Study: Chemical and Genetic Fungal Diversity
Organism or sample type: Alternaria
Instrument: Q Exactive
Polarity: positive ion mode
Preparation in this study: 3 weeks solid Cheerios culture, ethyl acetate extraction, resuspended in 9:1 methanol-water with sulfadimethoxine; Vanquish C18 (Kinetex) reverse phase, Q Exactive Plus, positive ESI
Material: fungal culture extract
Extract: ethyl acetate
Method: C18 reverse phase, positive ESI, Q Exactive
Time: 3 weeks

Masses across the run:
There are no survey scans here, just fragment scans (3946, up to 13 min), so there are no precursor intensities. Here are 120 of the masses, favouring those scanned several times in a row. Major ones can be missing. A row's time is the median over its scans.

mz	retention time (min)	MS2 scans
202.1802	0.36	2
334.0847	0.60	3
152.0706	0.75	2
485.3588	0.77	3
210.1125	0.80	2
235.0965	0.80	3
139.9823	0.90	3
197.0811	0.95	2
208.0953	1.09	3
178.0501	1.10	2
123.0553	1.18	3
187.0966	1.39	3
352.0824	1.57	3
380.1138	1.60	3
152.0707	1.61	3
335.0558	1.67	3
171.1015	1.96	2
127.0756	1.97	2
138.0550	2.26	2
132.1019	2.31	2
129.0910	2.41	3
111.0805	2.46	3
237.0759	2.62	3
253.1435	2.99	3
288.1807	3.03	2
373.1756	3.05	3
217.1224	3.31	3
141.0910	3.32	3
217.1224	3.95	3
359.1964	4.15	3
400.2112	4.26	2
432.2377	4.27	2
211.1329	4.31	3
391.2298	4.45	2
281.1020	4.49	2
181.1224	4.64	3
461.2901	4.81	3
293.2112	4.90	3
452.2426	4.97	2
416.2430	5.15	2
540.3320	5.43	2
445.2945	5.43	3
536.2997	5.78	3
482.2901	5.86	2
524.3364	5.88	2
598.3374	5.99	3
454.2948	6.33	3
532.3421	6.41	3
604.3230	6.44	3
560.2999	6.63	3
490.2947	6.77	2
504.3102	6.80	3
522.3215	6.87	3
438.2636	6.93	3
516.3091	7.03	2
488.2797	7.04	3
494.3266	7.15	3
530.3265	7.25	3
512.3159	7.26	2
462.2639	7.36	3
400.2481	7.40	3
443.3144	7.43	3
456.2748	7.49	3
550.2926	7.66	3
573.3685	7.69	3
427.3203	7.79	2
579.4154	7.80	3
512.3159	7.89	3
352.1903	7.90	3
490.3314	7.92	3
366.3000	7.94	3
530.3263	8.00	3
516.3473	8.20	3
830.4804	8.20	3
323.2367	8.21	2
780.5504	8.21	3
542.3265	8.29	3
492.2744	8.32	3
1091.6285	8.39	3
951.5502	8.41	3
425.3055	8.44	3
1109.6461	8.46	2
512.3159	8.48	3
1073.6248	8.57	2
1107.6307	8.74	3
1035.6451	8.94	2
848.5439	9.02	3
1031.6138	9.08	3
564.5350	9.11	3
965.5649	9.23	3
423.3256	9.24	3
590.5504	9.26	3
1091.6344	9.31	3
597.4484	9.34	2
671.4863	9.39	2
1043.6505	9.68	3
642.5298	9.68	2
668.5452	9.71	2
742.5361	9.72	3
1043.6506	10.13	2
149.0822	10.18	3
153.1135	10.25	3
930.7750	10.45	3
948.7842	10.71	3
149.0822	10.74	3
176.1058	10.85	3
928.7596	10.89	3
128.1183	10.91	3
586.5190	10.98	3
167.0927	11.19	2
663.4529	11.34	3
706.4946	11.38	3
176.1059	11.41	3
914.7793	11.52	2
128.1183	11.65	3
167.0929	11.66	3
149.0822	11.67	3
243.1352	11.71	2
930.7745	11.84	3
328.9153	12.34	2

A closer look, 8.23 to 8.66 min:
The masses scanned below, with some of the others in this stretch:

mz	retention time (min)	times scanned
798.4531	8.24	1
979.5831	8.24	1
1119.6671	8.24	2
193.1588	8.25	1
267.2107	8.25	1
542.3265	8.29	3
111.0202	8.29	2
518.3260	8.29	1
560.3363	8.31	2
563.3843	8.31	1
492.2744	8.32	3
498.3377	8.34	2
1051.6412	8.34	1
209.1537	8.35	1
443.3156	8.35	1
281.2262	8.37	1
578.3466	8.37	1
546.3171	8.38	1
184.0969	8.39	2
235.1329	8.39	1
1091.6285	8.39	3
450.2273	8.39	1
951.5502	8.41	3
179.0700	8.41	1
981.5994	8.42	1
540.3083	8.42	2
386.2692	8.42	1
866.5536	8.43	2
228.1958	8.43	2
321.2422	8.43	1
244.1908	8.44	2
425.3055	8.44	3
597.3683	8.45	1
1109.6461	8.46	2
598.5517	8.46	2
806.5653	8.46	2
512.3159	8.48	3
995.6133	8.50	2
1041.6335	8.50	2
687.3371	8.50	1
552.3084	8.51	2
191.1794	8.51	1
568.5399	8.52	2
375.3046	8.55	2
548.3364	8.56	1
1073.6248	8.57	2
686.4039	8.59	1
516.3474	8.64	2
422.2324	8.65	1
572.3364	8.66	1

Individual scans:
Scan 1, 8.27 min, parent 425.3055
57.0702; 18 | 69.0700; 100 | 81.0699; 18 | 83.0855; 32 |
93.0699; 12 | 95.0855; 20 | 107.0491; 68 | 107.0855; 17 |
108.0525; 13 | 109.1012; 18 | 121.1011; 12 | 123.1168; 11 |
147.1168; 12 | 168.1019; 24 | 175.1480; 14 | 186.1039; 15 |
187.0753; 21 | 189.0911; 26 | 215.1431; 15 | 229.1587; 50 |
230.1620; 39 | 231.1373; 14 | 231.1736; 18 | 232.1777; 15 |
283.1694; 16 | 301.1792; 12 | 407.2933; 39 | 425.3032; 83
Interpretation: The ion is C28H41O3+.
Peaks: 57.0702 C4H9+; 69.0700 C5H9+; 81.0699 C6H9+; 83.0855 C6H11+; 93.0699 C7H9+; 95.0855 C7H11+; 107.0491 C7H7O+; 107.0855 C8H11+; 109.1012 C8H13+; 123.1168 C9H15+; 175.1480 C13H19+; 186.1039 C13H14O+•; 187.0753 C12H11O2+; 189.0911 C12H13O2+; 215.1431 C15H19O+; 229.1587 C16H21O+; 231.1373 C15H19O2+; 231.1736 C16H23O+; 283.1694 C19H23O2+; 301.1792 C19H25O3+; 407.2933 C28H39O2+ (H2O lost); 425.3032 precursor

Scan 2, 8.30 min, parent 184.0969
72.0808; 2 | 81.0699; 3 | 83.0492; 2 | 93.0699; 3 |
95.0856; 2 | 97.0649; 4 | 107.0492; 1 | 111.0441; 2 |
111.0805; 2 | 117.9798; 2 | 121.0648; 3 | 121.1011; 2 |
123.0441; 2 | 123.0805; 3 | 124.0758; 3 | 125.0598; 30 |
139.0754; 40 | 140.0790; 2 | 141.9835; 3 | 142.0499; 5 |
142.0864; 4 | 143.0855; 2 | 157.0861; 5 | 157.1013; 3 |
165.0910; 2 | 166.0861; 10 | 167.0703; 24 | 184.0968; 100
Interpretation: The ion is C9H14NO3+. Possibly formed in the source.
Peaks: 72.0808 C4H10N+; 81.0699 C6H9+; 83.0492 C5H7O+; 93.0699 C7H9+ (C2H5NO3 lost); 97.0649 C6H9O+ (C3H5NO2 lost); 111.0441 C6H7O2+ (C3H7NO lost); 111.0805 C7H11O+ (C2H3NO2 lost); 121.0648 C8H9O+ (CH5NO2 lost); 123.0441 C7H7O2+ (C2H7NO lost); 123.0805 C8H11O+ (CH3NO2 lost); 124.0758 C7H10NO+ (C2H4O2 lost); 125.0598 C7H9O2+ (C2H5NO lost); 139.0754 C8H11O2+ (CH3NO lost); 142.0499 C6H8NO3+ (C3H6 lost); 142.0864 C7H12NO2+ (C2H2O lost); 157.0861 C8H13O3+ (HCN lost); 166.0861 C9H12NO2+ (H2O lost); 167.0703 C9H11O3+ (NH3 lost); 184.0968 precursor

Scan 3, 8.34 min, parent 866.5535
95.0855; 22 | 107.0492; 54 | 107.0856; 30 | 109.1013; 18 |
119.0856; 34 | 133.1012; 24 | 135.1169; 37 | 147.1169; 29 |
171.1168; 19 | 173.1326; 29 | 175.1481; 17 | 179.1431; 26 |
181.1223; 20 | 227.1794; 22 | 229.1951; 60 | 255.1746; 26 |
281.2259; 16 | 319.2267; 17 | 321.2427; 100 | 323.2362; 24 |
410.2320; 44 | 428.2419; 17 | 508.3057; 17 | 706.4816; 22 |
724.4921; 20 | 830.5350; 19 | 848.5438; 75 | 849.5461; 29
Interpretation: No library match. Formula: undetermined. Losses from the precursor: H2O to 848.5438. Low-mass fragments fit 173.1326 C13H17+, 171.1168 C13H15+, 119.0856 C9H11+, 109.1013 C8H13+, 107.0856 C8H11+, 107.0492 C7H7O+, 95.0855 C7H11+.

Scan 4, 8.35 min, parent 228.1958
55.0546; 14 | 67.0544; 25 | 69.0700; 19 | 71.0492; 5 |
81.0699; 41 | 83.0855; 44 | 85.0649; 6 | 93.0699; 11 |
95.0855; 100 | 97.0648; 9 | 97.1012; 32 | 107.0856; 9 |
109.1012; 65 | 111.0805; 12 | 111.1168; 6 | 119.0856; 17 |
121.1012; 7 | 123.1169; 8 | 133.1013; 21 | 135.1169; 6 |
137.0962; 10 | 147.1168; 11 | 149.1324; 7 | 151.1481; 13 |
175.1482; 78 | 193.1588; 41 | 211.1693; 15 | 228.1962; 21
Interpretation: The ion is C13H26NO2+. Likely class: Fatty Acyls.
Peaks: 55.0546 C4H7+; 67.0544 C5H7+; 69.0700 C5H9+; 71.0492 C4H7O+; 81.0699 C6H9+; 83.0855 C6H11+; 85.0649 C5H9O+; 93.0699 C7H9+; 95.0855 C7H11+; 97.0648 C6H9O+; 97.1012 C7H13+; 107.0856 C8H11+; 109.1012 C8H13+; 111.0805 C7H11O+; 111.1168 C8H15+; 119.0856 C9H11+; 123.1169 C9H15+; 149.1324 C11H17+; 151.1481 C11H19+ (C2H7NO2 lost); 175.1482 C13H19+ (2 H2O + NH3 lost); 193.1588 C13H21O+ (H2O + NH3 lost); 211.1693 C13H23O2+ (NH3 lost); 228.1962 precursor

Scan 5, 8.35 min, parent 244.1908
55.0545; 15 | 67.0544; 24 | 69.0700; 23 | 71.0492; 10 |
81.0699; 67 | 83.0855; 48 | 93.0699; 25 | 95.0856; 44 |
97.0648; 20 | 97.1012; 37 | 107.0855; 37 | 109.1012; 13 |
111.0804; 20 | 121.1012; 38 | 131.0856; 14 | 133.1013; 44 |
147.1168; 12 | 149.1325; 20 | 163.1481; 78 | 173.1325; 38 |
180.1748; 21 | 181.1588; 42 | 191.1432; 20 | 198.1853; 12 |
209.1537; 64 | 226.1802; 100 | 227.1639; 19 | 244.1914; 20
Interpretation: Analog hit: Brassylic acid | O=C(O)CCCCCCCCCCCC(=O)O | [M+H]+ | delta -0.9840 | +HN -O. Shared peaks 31, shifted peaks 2. Formula C13H25NO3, [M+H]+. Suggests O replaced by NH (such as acid to amide). The formula is firmer than the structure.
Peaks: 55.0545 C4H7+; 67.0544 C5H7+; 69.0700 C5H9+; 71.0492 C4H7O+; 81.0699 C6H9+; 83.0855 C6H11+; 93.0699 C7H9+; 95.0856 C7H11+; 97.0648 C6H9O+; 97.1012 C7H13+; 107.0855 C8H11+; 109.1012 C8H13+; 111.0804 C7H11O+; 131.0856 C10H11+; 149.1325 C11H17+; 163.1481 C12H19+; 173.1325 C13H17+; 180.1748 C12H22N+ (CH2O2 + H2O lost); 181.1588 C12H21O+ (CH5NO2 lost); 191.1432 C13H19O+ (2 H2O + NH3 lost); 198.1853 C12H24NO+ (CH2O2 lost); 209.1537 C13H21O2+ (H2O + NH3 lost); 226.1802 C13H24NO2+ (H2O lost); 227.1639 C13H23O3+ (NH3 lost); 244.1914 precursor

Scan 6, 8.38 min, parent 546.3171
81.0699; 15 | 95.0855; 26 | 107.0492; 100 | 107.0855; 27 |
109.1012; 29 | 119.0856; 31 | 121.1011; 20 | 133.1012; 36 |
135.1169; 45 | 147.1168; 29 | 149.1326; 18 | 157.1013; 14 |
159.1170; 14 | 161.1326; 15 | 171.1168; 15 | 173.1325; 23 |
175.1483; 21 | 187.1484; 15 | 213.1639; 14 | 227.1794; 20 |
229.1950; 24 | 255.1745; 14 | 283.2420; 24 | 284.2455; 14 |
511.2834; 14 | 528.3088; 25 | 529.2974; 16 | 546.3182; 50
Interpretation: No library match. Ranked ion formulas (unconfirmed): C29H44N3O7+ 0.66; C27H49NO8P+ 0.33. The first would be C29H43N3O7 as [M+H]+. Assuming C29H44N3O7+: assigned product ions: 528.3088 C29H42N3O6+, 283.2420 C21H31+, 255.1745 C18H23O+, 229.1950 C17H25+, 227.1794 C17H23+, 213.1639 C16H21+, 187.1484 C14H19+, 175.1483 C13H19+, 173.1325 C13H17+, 171.1168 C13H15+, 161.1326 C12H17+, 159.1170 C12H15+, 157.1013 C12H13+, 149.1326 C11H17+, 119.0856 C9H11+, 109.1012 C8H13+, 107.0855 C8H11+, 107.0492 C7H7O+, 95.0855 C7H11+, 81.0699 C6H9+.

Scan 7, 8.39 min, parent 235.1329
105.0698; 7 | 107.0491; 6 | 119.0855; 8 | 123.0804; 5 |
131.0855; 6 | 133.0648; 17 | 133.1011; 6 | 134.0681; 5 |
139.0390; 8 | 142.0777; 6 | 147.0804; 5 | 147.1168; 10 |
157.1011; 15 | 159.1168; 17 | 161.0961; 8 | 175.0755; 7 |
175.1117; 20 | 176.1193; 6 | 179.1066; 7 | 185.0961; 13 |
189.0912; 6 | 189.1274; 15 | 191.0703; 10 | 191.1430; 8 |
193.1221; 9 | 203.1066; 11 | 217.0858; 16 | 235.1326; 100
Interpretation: The ion is C14H19O3+.
Peaks: 105.0698 C8H9+; 107.0491 C7H7O+; 119.0855 C9H11+; 123.0804 C8H11O+; 131.0855 C10H11+; 133.0648 C9H9O+; 139.0390 C7H7O3+ (C7H12 lost); 142.0777 C11H10+•; 147.0804 C10H11O+ (C4H8O2 lost); 157.1011 C12H13+ (C2H6O3 lost); 159.1168 C12H15+ (C2H4O3 lost); 161.0961 C11H13O+ (C3H6O2 lost); 175.0755 C11H11O2+ (C3H8O lost); 175.1117 C12H15O+ (C2H4O2 lost); 176.1193 C12H16O+•; 179.1066 C11H15O2+ (C3H4O lost); 185.0961 C13H13O+; 189.0912 C12H13O2+ (C2H6O lost); 189.1274 C13H17O+ (CH2O2 lost); 191.0703 C11H11O3+ (C3H8 lost); 191.1430 C13H19O+ (CO2 lost); 193.1221 C12H17O2+ (C2H2O lost); 203.1066 C13H15O2+ (CH4O lost); 235.1326 precursor

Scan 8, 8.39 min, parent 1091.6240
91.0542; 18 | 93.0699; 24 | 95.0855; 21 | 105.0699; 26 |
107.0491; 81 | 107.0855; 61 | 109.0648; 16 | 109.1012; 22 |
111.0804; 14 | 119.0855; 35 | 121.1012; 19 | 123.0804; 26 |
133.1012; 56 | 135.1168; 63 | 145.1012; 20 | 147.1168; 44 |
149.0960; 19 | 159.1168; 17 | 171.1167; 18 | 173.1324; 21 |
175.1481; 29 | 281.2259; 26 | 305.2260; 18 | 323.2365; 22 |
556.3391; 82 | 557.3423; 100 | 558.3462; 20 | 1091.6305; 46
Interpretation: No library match. Formula: undetermined. Low-mass fragments fit 173.1324 C13H17+, 171.1167 C13H15+, 159.1168 C12H15+, 149.0960 C10H13O+, 145.1012 C11H13+, 123.0804 C8H11O+, 119.0855 C9H11+, 111.0804 C7H11O+, 109.1012 C8H13+, 109.0648 C7H9O+, 107.0855 C8H11+, 107.0491 C7H7O+, 105.0699 C8H9+, 95.0855 C7H11+, 93.0699 C7H9+, 91.0542 C7H7+.

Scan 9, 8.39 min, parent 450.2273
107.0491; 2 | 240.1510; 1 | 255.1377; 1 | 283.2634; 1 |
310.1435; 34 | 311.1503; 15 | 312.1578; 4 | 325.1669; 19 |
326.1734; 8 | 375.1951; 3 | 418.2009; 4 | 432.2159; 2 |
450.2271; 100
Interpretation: Ion formula probably C27H32NO5+.
Peaks: 107.0491 C7H7O+; 310.1435 C19H20NO3+; 325.1669 C20H23NO3+•; 375.1951 C25H27O3+ (C2H5NO2 lost); 418.2009 C26H28NO4+ (CH4O lost); 432.2159 C27H30NO4+ (H2O lost); 450.2271 precursor

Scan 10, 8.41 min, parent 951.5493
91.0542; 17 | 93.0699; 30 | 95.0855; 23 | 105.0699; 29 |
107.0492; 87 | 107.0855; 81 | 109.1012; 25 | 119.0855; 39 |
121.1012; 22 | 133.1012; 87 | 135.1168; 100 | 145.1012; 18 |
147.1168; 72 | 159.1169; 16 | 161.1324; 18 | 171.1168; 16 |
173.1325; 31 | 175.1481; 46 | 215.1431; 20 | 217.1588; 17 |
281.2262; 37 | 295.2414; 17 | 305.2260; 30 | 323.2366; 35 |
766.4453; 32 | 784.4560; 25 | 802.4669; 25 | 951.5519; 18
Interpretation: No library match. Formula: undetermined. Low-mass fragments fit 173.1325 C13H17+, 171.1168 C13H15+, 161.1324 C12H17+, 159.1169 C12H15+, 145.1012 C11H13+, 119.0855 C9H11+, 109.1012 C8H13+, 107.0855 C8H11+, 107.0492 C7H7O+, 105.0699 C8H9+, 95.0855 C7H11+, 93.0699 C7H9+, 91.0542 C7H7+.

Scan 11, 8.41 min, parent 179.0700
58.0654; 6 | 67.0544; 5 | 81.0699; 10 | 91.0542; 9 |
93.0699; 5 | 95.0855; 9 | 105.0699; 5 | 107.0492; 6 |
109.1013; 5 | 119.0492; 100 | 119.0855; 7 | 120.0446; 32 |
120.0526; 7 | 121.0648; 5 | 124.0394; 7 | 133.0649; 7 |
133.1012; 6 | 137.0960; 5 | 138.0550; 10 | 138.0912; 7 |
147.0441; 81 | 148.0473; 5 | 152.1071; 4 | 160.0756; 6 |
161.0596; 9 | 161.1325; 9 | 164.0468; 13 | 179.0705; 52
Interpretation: The ion is C10H11O3+.
Peaks: 67.0544 C5H7+; 81.0699 C6H9+ (C4H2O3 lost); 91.0542 C7H7+ (C3H4O3 lost); 93.0699 C7H9+ (C3H2O3 lost); 95.0855 C7H11+ (C3O3 lost); 105.0699 C8H9+ (C2H2O3 lost); 107.0492 C7H7O+ (C3H4O2 lost); 119.0492 C8H7O+ (C2H4O2 lost); 121.0648 C8H9O+ (C2H2O2 lost); 133.0649 C9H9O+ (CH2O2 lost); 147.0441 C9H7O2+ (CH4O lost); 161.0596 C10H9O2+ (H2O lost); 164.0468 C9H8O3+•; 179.0705 precursor

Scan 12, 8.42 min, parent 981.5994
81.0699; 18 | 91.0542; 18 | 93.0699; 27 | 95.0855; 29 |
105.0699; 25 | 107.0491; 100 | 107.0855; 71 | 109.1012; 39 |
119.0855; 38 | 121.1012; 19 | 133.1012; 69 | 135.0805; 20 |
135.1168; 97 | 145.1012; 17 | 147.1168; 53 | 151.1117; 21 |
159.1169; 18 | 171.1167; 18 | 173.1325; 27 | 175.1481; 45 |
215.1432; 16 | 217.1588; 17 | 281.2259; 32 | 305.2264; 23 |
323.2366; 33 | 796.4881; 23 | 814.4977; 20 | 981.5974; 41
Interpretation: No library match. Formula: undetermined. Low-mass fragments fit 173.1325 C13H17+, 171.1167 C13H15+, 159.1169 C12H15+, 151.1117 C10H15O+, 145.1012 C11H13+, 135.0805 C9H11O+, 119.0855 C9H11+, 109.1012 C8H13+, 107.0855 C8H11+, 107.0491 C7H7O+, 105.0699 C8H9+, 95.0855 C7H11+, 93.0699 C7H9+, 91.0542 C7H7+, 81.0699 C6H9+.

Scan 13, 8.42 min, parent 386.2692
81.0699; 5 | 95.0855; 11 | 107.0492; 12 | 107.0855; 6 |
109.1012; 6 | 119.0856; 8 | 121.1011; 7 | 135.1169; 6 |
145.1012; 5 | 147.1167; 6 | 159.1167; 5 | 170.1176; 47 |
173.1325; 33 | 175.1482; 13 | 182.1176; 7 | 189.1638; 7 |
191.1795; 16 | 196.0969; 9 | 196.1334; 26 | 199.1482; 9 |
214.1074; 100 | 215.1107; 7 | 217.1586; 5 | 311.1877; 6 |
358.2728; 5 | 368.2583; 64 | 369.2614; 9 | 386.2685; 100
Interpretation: C24H36NO3+; most likely C24H35NO3 as [M+H]+. No structure assigned.
Peaks: 81.0699 C6H9+; 95.0855 C7H11+; 107.0492 C7H7O+; 107.0855 C8H11+; 109.1012 C8H13+; 119.0856 C9H11+; 145.1012 C11H13+; 159.1167 C12H15+; 170.1176 C9H16NO2+; 173.1325 C13H17+; 175.1482 C13H19+; 182.1176 C10H16NO2+; 189.1638 C14H21+; 191.1795 C14H23+; 196.0969 C10H14NO3+; 196.1334 C11H18NO2+; 199.1482 C15H19+; 217.1586 C15H21O+; 358.2728 C23H36NO2+ (CO lost); 368.2583 C24H34NO2+ (H2O lost); 386.2685 precursor

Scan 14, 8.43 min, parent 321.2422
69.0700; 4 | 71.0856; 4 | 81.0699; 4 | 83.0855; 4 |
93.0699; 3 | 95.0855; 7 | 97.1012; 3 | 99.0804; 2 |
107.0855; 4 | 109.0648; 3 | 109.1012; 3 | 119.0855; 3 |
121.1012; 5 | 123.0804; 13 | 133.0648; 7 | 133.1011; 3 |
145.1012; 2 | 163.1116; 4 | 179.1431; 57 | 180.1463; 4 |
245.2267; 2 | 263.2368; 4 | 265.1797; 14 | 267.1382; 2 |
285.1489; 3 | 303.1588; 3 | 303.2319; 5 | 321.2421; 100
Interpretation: A weak lead: FA 20:4;O, C20H32O3, [M+H]+.
Peaks: 69.0700 C5H9+; 71.0856 C5H11+; 81.0699 C6H9+; 83.0855 C6H11+; 93.0699 C7H9+; 95.0855 C7H11+; 97.1012 C7H13+; 99.0804 C6H11O+; 107.0855 C8H11+; 109.0648 C7H9O+; 109.1012 C8H13+; 119.0855 C9H11+; 123.0804 C8H11O+; 133.0648 C9H9O+; 163.1116 C11H15O+; 179.1431 C12H19O+; 245.2267 C18H29+ (C2H4O3 lost); 263.2368 C18H31O+ (C2H2O2 lost); 265.1797 C16H25O3+ (C4H8 lost); 303.2319 C20H31O2+ (H2O lost); 321.2421 precursor

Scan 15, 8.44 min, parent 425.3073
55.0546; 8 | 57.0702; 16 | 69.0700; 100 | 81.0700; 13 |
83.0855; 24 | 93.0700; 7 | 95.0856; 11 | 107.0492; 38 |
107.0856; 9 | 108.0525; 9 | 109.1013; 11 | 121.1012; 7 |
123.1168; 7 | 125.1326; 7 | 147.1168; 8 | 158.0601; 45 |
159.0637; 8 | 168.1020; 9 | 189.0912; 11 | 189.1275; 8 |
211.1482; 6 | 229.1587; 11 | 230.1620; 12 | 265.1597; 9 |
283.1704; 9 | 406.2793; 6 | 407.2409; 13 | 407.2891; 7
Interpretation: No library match. Formula: undetermined. Low-mass fragments fit 168.1020 C9H14NO2+, 125.1326 C9H17+, 123.1168 C9H15+, 109.1013 C8H13+, 107.0856 C8H11+, 107.0492 C7H7O+, 95.0856 C7H11+, 93.0700 C7H9+, 83.0855 C6H11+, 81.0700 C6H9+, 69.0700 C5H9+, 57.0702 C4H9+, 55.0546 C4H7+.

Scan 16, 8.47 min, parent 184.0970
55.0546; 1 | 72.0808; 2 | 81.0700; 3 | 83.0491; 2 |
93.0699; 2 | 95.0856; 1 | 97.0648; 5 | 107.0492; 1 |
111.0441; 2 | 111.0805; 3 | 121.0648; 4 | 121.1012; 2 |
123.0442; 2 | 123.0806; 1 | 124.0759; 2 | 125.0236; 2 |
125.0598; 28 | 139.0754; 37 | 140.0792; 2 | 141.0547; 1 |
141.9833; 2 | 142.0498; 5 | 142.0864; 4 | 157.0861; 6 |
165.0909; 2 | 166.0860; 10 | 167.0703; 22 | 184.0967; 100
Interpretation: C9H14NO3+; most likely C9H13NO3 as [M+H]+. No structure assigned.
Ranked candidates for C9H13NO3 [M+H]+: 3-Aipta, CC(=O)C1=C(O)C(C(C)C)NC1=O: 15%; something else: 85%
Peaks: 72.0808 C4H10N+; 81.0700 C6H9+; 83.0491 C5H7O+; 93.0699 C7H9+ (C2H5NO3 lost); 97.0648 C6H9O+ (C3H5NO2 lost); 111.0441 C6H7O2+ (C3H7NO lost); 111.0805 C7H11O+ (C2H3NO2 lost); 121.0648 C8H9O+ (CH5NO2 lost); 123.0442 C7H7O2+ (C2H7NO lost); 124.0759 C7H10NO+ (C2H4O2 lost); 125.0236 C6H5O3+ (C3H9N lost); 125.0598 C7H9O2+ (C2H5NO lost); 139.0754 C8H11O2+ (CH3NO lost); 142.0498 C6H8NO3+ (C3H6 lost); 142.0864 C7H12NO2+ (C2H2O lost); 157.0861 C8H13O3+ (HCN lost); 166.0860 C9H12NO2+ (H2O lost); 167.0703 C9H11O3+ (NH3 lost); 184.0967 precursor

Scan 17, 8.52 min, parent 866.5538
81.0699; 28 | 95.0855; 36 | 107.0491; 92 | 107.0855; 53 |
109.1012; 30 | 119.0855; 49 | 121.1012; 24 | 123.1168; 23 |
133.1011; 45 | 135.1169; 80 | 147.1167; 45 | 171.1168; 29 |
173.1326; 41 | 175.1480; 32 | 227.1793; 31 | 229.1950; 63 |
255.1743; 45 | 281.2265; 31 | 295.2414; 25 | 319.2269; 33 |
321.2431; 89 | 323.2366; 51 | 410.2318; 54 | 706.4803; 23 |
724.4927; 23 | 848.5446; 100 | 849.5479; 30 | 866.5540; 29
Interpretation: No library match. Formula: undetermined. Losses from the precursor: H2O to 848.5446. Low-mass fragments fit 173.1326 C13H17+, 171.1168 C13H15+, 123.1168 C9H15+, 119.0855 C9H11+, 109.1012 C8H13+, 107.0855 C8H11+, 107.0491 C7H7O+, 95.0855 C7H11+, 81.0699 C6H9+.

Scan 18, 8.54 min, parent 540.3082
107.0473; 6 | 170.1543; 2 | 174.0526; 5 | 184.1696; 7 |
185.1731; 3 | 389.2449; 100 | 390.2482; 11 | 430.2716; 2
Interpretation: Ion formula probably C33H43NNaO4+. Another ion of the same compound would help confirm this.
Peaks: 107.0473 C5H8NaO+; 174.0526 C8H9NNaO2+; 184.1696 C11H22NO+; 389.2449 C25H34NaO2+

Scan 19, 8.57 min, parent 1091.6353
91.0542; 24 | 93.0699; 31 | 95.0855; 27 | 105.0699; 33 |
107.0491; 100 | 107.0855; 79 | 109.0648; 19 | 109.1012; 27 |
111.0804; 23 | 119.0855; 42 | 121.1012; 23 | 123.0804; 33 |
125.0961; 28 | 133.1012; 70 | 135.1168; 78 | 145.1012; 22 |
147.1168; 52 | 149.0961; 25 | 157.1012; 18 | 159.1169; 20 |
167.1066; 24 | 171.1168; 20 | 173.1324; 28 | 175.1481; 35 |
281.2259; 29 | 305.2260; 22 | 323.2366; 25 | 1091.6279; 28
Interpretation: Ion formula probably C68H87N2O10+. Another ion of the same compound would help confirm this.
Peaks: 91.0542 C7H7+; 93.0699 C7H9+; 95.0855 C7H11+; 105.0699 C8H9+; 107.0491 C7H7O+; 107.0855 C8H11+; 109.0648 C7H9O+; 109.1012 C8H13+; 111.0804 C7H11O+; 119.0855 C9H11+; 123.0804 C8H11O+; 125.0961 C8H13O+; 145.1012 C11H13+; 149.0961 C10H13O+; 157.1012 C12H13+; 159.1169 C12H15+; 167.1066 C10H15O2+; 171.1168 C13H15+; 173.1324 C13H17+; 175.1481 C13H19+; 281.2259 C21H29+; 305.2260 C23H29+; 323.2366 C23H31O+; 1091.6279 precursor

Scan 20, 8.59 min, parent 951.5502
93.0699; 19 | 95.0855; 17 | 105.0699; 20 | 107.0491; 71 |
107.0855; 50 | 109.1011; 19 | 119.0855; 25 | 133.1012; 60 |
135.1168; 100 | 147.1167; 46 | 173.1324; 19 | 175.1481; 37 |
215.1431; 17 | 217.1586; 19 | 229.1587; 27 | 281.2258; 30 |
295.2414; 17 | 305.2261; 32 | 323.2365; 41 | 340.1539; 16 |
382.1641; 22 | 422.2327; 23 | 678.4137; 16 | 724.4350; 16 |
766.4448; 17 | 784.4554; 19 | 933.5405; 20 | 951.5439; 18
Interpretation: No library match. Formula: undetermined. Losses from the precursor: H2O to 933.5405. Low-mass fragments fit 173.1324 C13H17+, 119.0855 C9H11+, 109.1011 C8H13+, 107.0855 C8H11+, 107.0491 C7H7O+, 105.0699 C8H9+, 95.0855 C7H11+, 93.0699 C7H9+.

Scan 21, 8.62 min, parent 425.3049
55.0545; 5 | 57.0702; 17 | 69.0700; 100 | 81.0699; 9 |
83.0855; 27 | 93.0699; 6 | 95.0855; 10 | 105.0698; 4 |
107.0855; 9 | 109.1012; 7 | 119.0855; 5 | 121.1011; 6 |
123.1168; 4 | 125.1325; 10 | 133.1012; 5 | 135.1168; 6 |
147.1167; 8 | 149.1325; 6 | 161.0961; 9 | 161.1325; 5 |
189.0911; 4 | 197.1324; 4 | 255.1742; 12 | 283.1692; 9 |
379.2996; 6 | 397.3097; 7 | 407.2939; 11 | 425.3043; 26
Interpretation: The ion is C28H41O3+.
Peaks: 55.0545 C4H7+; 57.0702 C4H9+; 69.0700 C5H9+; 81.0699 C6H9+; 83.0855 C6H11+; 93.0699 C7H9+; 95.0855 C7H11+; 107.0855 C8H11+; 109.1012 C8H13+; 119.0855 C9H11+; 125.1325 C9H17+; 149.1325 C11H17+; 161.0961 C11H13O+; 161.1325 C12H17+; 189.0911 C12H13O2+; 197.1324 C15H17+; 255.1742 C18H23O+; 283.1692 C19H23O2+; 379.2996 C27H39O+ (CH2O2 lost); 397.3097 C27H41O2+ (CO lost); 407.2939 C28H39O2+ (H2O lost); 425.3043 precursor

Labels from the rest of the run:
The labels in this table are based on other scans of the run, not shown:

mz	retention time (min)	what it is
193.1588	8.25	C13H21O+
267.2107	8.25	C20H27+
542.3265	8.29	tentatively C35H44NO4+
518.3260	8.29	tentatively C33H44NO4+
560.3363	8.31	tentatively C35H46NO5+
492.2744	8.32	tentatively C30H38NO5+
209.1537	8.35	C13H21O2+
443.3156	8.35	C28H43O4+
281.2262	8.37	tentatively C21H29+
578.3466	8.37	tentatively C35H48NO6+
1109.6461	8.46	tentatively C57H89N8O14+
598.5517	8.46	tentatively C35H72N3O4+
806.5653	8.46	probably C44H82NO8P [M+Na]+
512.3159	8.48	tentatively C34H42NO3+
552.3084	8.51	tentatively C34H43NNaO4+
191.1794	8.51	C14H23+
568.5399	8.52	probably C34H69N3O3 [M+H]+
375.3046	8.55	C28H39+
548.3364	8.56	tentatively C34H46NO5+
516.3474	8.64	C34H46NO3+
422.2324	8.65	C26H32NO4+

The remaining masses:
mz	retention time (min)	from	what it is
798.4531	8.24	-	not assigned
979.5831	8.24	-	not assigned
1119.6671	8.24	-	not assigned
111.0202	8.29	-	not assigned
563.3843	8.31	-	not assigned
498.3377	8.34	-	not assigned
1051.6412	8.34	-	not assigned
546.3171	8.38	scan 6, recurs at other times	not assigned (perhaps background, or a peak's tail)
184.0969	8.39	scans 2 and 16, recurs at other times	probably C9H13NO3 [M+H]+ (perhaps background, or a peak's tail)
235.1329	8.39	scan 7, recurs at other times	C14H19O3+ (perhaps background, or a peak's tail)
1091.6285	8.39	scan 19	tentatively C68H87N2O10+
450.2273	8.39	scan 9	tentatively C27H32NO5+
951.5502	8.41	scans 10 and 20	not assigned
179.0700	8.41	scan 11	C10H11O3+
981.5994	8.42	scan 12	not assigned
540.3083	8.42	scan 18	tentatively C33H43NNaO4+
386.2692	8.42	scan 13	probably C24H35NO3 [M+H]+
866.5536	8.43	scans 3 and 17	not assigned
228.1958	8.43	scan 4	C13H26NO2+
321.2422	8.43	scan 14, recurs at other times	tentatively FA 20:4;O, C20H32O3 [M+H]+ (perhaps background, or a peak's tail)
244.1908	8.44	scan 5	probably C13H25NO3 [M+H]+
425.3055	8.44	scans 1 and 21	C28H41O3+
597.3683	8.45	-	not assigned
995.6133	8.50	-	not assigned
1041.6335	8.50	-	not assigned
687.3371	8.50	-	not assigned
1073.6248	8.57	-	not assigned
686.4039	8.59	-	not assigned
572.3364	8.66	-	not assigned